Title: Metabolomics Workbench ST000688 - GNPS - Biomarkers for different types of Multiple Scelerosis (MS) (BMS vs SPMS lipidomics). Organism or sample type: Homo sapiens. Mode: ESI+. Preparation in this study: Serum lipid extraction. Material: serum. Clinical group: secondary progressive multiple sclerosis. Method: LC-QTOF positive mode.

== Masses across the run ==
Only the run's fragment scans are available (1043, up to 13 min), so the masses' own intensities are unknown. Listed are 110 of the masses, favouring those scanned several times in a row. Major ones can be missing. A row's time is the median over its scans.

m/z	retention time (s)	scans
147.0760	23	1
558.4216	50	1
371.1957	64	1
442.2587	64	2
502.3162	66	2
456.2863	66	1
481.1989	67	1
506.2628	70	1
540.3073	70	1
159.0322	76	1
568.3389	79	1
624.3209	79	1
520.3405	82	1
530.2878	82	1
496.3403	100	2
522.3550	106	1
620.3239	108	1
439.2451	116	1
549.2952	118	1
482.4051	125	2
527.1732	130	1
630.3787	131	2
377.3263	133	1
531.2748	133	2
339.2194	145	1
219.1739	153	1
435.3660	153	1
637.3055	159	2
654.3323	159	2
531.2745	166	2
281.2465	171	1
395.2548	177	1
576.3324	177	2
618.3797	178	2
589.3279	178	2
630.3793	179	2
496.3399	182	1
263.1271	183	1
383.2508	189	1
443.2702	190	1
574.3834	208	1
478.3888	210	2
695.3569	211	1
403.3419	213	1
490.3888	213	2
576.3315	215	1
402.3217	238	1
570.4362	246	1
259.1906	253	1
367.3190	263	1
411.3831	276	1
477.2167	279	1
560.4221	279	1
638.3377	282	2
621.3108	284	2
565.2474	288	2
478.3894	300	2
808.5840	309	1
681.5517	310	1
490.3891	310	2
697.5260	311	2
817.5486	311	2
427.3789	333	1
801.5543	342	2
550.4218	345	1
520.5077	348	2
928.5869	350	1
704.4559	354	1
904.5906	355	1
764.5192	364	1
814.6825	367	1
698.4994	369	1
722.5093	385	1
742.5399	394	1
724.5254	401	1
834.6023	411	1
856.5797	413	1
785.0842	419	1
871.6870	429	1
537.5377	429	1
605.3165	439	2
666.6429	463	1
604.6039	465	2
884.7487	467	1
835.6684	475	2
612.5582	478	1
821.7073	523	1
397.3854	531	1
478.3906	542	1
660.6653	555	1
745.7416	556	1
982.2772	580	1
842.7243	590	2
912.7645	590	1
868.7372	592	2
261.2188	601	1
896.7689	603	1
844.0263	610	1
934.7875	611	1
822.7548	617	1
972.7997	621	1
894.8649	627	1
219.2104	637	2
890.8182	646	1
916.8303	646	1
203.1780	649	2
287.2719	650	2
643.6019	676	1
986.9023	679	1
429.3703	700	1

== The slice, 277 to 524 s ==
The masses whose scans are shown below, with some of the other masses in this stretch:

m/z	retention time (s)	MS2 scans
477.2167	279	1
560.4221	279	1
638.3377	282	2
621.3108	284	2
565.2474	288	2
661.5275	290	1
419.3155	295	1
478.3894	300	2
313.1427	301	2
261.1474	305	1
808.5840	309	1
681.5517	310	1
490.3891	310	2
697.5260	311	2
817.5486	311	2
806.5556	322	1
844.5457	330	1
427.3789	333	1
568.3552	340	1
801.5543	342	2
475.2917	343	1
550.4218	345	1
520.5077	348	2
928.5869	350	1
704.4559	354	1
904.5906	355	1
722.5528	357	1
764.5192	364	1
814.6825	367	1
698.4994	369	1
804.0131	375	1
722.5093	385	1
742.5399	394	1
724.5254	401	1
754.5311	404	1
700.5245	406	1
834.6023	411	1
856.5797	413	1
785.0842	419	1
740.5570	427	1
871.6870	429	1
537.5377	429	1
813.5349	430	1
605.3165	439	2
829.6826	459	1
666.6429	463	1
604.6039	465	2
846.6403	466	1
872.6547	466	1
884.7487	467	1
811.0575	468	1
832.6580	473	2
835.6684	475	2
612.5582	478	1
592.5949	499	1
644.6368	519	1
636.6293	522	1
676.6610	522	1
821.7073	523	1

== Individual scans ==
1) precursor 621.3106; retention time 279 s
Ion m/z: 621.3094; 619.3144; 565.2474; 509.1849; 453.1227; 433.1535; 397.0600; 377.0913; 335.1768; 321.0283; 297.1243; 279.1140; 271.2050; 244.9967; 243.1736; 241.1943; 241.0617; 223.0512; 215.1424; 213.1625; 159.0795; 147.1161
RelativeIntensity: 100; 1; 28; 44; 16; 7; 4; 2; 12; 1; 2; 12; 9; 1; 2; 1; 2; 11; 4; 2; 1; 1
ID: C33H51O7P2+; most likely C33H50O7P2 as [M+H]+. No structure assigned.
Peaks:
- 621.3094 precursor
- 565.2474 C29H43O7P2+ (C4H8 lost)
- 509.1849 C25H35O7P2+ (C8H16 lost)
- 453.1227 C21H27O7P2+ (C12H24 lost)
- 433.1535 C19H31O7P2+ (C14H20 lost)
- 397.0600 C17H19O7P2+
- 271.2050 C19H27O+
- 223.0512 C11H12O3P+
- 215.1424 C15H19O+

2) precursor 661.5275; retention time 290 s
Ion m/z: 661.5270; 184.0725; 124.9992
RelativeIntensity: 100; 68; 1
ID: Fragments are those of a sphingomyelin. Mass fits SM 31:1;O2, C36H73N2O6P, as [M+H]+.
Peaks:
- 661.5270 precursor
- 184.0725 C5H15NO4P+

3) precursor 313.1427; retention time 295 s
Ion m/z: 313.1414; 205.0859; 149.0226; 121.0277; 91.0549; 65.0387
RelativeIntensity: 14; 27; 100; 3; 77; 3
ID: [M+H]+ of C19H20O4; a weak lead is Benzyl butyl phthalate, CCCCOC(=O)c1ccccc1C(=O)OCc1ccccc1 or something close to it.
Peaks:
- 313.1414 precursor
- 205.0859 C12H13O3+ (C7H8O lost)
- 149.0226 C8H5O3+ (C11H16O lost)
- 91.0549 C7H7+

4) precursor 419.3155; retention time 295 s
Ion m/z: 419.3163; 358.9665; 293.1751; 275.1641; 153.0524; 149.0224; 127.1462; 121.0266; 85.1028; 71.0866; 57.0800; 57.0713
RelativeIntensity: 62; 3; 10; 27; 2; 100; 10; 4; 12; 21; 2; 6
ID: Composition C26H43O4+; not identified further. Another ion of the same compound would help confirm this.
Peaks:
- 419.3163 precursor
- 293.1751 C17H25O4+ (C9H18 lost)
- 275.1641 C17H23O3+ (C9H20O lost)
- 149.0224 C8H5O3+

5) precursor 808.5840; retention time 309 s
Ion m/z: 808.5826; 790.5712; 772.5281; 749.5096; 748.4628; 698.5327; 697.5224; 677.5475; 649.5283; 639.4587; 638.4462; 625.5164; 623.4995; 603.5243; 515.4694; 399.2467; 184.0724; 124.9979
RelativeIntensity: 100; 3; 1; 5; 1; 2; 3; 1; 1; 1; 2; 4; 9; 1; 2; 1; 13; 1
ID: A weak lead: PC 38:5, C46H82NO8P, [M+H]+.
Peaks:
- 808.5826 precursor
- 790.5712 C46H81NO7P+ (H2O lost)
- 749.5096 C43H74O8P+ (C3H9N lost)
- 649.5283 C40H74O4P+ (C6H9NO4 lost)
- 399.2467 C18H40O7P+
- 184.0724 C5H15NO4P+

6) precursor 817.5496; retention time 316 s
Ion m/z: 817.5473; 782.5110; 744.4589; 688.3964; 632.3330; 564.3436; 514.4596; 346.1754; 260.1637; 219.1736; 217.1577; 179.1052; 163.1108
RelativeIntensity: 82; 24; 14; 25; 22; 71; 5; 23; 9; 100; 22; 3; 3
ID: C48H73N4O7+; most likely C48H69N3O7 as [M+NH4]+. No structure assigned.
Peaks:
- 817.5473 precursor
- 782.5110 C48H68N3O6+ (H2O + NH3 lost)
- 744.4589 C44H62N3O7+ (C4H11N lost)
- 688.3964 C40H54N3O7+ (C8H19N lost)
- 632.3330 C36H46N3O7+ (C12H27N lost)
- 564.3436 C33H46N3O5+
- 346.1754 C18H24N3O4+
- 260.1637 C16H22NO2+
- 219.1736 C15H23O+
- 217.1577 C15H21O+
Possible structures for C48H69N3O7 [M+NH4]+ (probability):
- CC(C)(C)c1cc(Cn2c(=O)n(Cc3cc(C(C)(C)C)c(O)c(C(C)(C)C)c3)c(=O)n(C(O)c3cc(C(C)(C)C)c(O)c(C(C)(C)C)c3)c2=O)cc(C(C)(C)C)c1O (in silico) 12%
- CC(C)(C)c1cc(Cn2c(=O)n(Cc3cc(C(C)(C)C)c(O)c(C(C)(C)C)c3)c(=O)n(Cc3cc(C(C)(C)C)c(O)c(C(C)(C)CO)c3)c2=O)cc(C(C)(C)C)c1O (in silico) 4%
- something else 84%

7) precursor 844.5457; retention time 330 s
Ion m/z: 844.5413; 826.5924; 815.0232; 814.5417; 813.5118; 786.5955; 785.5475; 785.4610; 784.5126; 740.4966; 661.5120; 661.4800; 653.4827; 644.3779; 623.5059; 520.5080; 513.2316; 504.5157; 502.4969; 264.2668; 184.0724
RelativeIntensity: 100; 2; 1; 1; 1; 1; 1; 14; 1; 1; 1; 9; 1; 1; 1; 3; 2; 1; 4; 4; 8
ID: Tentative composition C46H80NNaO9P+. Class: Glycerophospholipids.
Peaks:
- 844.5413 precursor
- 504.5157 C34H66NO+

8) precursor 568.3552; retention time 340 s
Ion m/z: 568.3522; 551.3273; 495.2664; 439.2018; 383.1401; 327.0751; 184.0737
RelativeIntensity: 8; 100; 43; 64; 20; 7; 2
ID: C34H51NO4P+; most likely C34H47O4P as [M+NH4]+. No structure assigned.
Peaks:
- 568.3522 precursor
- 551.3273 C34H48O4P+ (NH3 lost)
- 495.2664 C30H40O4P+ (C4H11N lost)
- 439.2018 C26H32O4P+ (C8H19N lost)
- 383.1401 C22H24O4P+ (C12H27N lost)
- 327.0751 C18H16O4P+
Possible structures for C34H47O4P [M+NH4]+ (probability):
- bis(2,4-ditert-butylphenyl) phenyl phosphate, CC(C)(C)c1ccc(OP(=O)(Oc2ccccc2)Oc2ccc(C(C)(C)C)cc2C(C)(C)C)c(C(C)(C)C)c1 22%
- CC(C)(C)c1ccc(OP(=O)(Oc2ccc(C(C)(C)C)cc2)Oc2ccc(C(C)(C)C)cc2C(C)(C)C)cc1 (in silico) 12%
- something else 66%

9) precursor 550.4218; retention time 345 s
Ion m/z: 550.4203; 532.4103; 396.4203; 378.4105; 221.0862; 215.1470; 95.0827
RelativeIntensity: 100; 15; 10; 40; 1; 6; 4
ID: C29H61NO6P+; most likely C29H60NO6P as [M+H]+. No structure assigned.
Peaks:
- 550.4203 precursor
- 532.4103 C29H59NO5P+ (H2O lost)
- 396.4203 C26H54NO+ (C3H7O5P lost)
- 378.4105 C26H52N+ (C3H9O6P lost)

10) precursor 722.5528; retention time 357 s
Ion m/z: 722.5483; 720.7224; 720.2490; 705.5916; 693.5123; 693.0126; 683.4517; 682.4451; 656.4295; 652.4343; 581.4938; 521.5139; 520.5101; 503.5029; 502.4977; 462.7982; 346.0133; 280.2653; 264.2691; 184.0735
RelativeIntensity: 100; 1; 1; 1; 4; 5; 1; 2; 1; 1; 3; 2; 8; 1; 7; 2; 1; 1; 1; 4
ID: A weak lead: PC O-34:4, C42H78NO7P, [M+H-H2O]+. This scan alone may not settle the call.
Peaks:
- 722.5483 precursor
- 693.5123 C40H72NO6P+•
- 581.4938 C39H65O3+
- 520.5101 C34H66NO2+
- 502.4977 C34H64NO+
- 264.2691 C18H34N+
- 184.0735 C5H15NO4P+

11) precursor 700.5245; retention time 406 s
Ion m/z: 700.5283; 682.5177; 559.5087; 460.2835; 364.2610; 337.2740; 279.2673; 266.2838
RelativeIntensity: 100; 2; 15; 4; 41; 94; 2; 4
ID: A weak lead: PE O-34:3, C39H74NO7P, [M+H]+.
Peaks:
- 700.5283 precursor
- 559.5087 C37H67O3+ (C2H8NO4P lost)
- 337.2740 C21H37O3+
- 266.2838 C18H36N+

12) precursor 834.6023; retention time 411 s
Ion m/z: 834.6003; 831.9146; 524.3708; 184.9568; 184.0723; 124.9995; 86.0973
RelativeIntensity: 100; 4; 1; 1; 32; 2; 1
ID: Fragments are those of a phosphatidylcholine. Mass fits PC 40:6, C48H84NO8P, as [M+H]+.
Peaks:
- 834.6003 precursor
- 184.0723 C5H15NO4P+
- 124.9995 C2H6O4P+

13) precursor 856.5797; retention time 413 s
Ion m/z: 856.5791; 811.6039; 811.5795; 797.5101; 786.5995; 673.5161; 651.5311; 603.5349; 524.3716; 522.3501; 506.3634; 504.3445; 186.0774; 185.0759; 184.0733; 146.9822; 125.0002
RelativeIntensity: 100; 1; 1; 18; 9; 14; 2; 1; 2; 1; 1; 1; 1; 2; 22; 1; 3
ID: Comes out with scan 12, and the two masses fit one molecule, C48H84NO8P, as [M+H]+ there and [M+Na]+ here. The ion is then C48H84NNaO8P+.
Peaks:
- 856.5791 precursor
- 797.5101 C45H75NaO8P+ (C3H9N lost)

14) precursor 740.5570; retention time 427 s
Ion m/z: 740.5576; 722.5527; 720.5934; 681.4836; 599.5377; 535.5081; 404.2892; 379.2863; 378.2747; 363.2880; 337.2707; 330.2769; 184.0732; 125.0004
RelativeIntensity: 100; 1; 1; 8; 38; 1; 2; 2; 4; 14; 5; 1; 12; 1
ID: Tentative composition C42H79NO7P+. This scan alone may not settle the call.
Peaks:
- 740.5576 precursor
- 681.4836 C39H70O7P+ (C3H9N lost)
- 599.5377 C40H71O3+ (C2H8NO4P lost)
- 404.2892 C21H43NO4P+
- 378.2747 C19H41NO4P+
- 363.2880 C23H39O3+
- 337.2707 C21H37O3+
- 184.0732 C5H15NO4P+

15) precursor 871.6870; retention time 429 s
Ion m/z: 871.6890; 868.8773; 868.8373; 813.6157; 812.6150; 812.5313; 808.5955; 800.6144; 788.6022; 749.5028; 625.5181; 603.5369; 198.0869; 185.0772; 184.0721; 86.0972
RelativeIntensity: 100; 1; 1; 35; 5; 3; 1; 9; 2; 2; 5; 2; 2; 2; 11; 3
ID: Neutral losses: C3H9N to 812.6150. Fragments with one fitting formula: 86.0972 C5H12N+. Formula: undetermined. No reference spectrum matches.

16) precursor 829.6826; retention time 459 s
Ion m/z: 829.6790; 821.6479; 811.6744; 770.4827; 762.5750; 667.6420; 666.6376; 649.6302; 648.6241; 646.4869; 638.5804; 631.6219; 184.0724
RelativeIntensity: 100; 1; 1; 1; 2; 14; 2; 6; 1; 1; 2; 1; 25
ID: A weak lead: SM 42:2;O3, C47H93N2O7P, [M+H]+.
Peaks:
- 829.6790 precursor
- 666.6376 C42H84NO4+ (C5H10NO3P lost)
- 649.6302 C46H81O+
- 184.0724 C5H15NO4P+

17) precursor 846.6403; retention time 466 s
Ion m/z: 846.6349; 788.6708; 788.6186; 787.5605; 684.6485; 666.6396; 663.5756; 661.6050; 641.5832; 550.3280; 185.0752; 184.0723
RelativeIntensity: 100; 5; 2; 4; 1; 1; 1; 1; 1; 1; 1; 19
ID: Tentative composition C48H90NNaO7P+. This scan alone may not settle the call.
Peaks:
- 846.6349 precursor
- 787.5605 C45H81NaO7P+ (C3H9N lost)
- 550.3280 C28H50NNaO6P+

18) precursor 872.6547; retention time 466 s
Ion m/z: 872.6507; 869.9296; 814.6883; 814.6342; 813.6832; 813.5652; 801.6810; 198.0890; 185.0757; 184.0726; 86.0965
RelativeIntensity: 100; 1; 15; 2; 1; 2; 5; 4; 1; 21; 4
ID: Tentative composition C50H92NNaO7P+.
Peaks:
- 872.6507 precursor
- 86.0965 C5H12N+

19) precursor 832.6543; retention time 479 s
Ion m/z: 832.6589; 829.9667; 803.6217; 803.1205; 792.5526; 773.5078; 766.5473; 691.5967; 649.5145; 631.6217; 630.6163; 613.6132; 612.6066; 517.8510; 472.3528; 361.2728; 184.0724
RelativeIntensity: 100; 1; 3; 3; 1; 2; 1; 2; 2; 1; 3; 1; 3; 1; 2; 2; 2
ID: Composition C48H92NNaO6P+; not identified further. Another ion of the same compound would help confirm this.
Peaks:
- 832.6589 precursor
- 803.6217 C47H89NaO6P+ (CH3N lost)

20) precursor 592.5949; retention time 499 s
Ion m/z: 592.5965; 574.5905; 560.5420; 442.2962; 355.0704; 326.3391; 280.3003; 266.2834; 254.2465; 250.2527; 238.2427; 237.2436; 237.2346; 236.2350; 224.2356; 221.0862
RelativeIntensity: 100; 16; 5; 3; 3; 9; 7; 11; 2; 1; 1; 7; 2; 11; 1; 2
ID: Tentative composition C39H76NO2+. What was isolated is the M+2 isotope of that ion.

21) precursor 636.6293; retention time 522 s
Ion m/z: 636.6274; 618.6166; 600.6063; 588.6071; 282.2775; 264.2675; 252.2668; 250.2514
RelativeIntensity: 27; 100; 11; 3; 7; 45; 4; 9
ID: ceramide; Cer 18:1;O2/23:0; C41H81NO3; [M+H]+.
Peaks:
- 636.6274 precursor
- 618.6166 C41H80NO2+ (H2O lost)
- 600.6063 C41H78NO+ (2 H2O lost)
- 282.2775 C18H36NO+
- 264.2675 C18H34N+
- 252.2668 C17H34N+
- 250.2514 C17H32N+

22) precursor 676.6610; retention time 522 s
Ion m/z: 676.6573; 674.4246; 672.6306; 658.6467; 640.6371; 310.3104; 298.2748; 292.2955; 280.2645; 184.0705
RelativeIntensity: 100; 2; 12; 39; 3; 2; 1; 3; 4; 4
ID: [M+H]+ of Cer 44:2;O2, C44H85NO3.
Peaks:
- 676.6573 precursor
- 658.6467 C44H84NO2+ (H2O lost)
- 640.6371 C44H82NO+ (2 H2O lost)
- 310.3104 C20H40NO+
- 280.2645 C18H34NO+

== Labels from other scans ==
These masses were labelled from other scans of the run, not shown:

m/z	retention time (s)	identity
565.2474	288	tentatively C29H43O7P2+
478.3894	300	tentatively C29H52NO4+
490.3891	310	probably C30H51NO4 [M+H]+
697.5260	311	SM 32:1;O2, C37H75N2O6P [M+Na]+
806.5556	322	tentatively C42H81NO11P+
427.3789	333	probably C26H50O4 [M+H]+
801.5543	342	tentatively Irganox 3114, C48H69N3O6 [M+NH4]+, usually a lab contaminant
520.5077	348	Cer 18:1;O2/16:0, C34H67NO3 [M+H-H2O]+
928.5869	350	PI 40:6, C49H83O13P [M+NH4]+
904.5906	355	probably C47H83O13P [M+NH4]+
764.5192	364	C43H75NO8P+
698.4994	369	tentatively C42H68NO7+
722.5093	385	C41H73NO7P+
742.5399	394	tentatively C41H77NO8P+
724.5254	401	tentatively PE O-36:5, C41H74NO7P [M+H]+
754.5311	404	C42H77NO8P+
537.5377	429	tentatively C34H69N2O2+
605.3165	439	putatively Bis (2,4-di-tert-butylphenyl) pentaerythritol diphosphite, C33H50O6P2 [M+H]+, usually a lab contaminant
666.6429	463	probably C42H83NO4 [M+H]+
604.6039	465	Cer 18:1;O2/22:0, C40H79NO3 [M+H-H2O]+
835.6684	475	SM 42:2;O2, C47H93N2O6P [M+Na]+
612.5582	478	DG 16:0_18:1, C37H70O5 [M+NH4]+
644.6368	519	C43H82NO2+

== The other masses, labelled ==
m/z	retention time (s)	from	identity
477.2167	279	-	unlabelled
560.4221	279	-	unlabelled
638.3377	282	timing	probably [M+NH4]+ of the molecule that gives 621.3108 (C33H50O7P2)
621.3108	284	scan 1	probably C33H50O7P2 [M+H]+
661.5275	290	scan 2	SM 31:1;O2, C36H73N2O6P [M+H]+
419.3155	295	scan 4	probably C26H43O4+
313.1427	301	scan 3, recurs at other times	tentatively Benzyl butyl phthalate or an isomer, C19H20O4 [M+H]+, usually a lab contaminant (perhaps background, or a peak's tail)
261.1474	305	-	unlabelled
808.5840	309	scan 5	tentatively PC 38:5, C46H82NO8P [M+H]+
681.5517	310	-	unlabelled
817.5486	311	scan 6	probably C48H69N3O7 [M+NH4]+
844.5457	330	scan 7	tentatively C46H80NNaO9P+
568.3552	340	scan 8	probably C34H47O4P [M+NH4]+
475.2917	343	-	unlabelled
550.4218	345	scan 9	probably C29H60NO6P [M+H]+
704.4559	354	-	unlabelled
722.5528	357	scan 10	tentatively PC O-34:4, C42H78NO7P [M+H-H2O]+
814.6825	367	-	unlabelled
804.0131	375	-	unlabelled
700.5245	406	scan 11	tentatively PE O-34:3, C39H74NO7P [M+H]+
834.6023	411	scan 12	PC 40:6, C48H84NO8P [M+H]+
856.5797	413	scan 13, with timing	probably [M+Na]+ of the molecule that gives 834.6023 (PC 40:6)
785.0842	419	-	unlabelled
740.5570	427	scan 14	tentatively C42H79NO7P+
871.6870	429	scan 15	unlabelled
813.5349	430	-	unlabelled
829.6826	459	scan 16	tentatively SM 42:2;O3, C47H93N2O7P [M+H]+
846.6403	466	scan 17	tentatively C48H90NNaO7P+
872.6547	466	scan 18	tentatively C50H92NNaO7P+
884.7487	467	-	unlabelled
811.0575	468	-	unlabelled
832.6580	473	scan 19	probably C48H92NNaO6P+
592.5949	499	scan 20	perhaps an isotope peak of C39H76NO2+
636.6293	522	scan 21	Cer 18:1;O2/23:0, C41H81NO3 [M+H]+
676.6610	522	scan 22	Cer 44:2;O2, C44H85NO3 [M+H]+
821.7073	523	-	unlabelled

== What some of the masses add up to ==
- At 284 s, 2 masses probably come from one molecule, C33H50O7P2: 621.3108 [M+H]+ and 638.3377 [M+NH4]+.
- At 411 s, 2 masses probably come from one molecule, PC 40:6 (C48H84NO8P): 834.6023 [M+H]+ and 856.5797 [M+Na]+.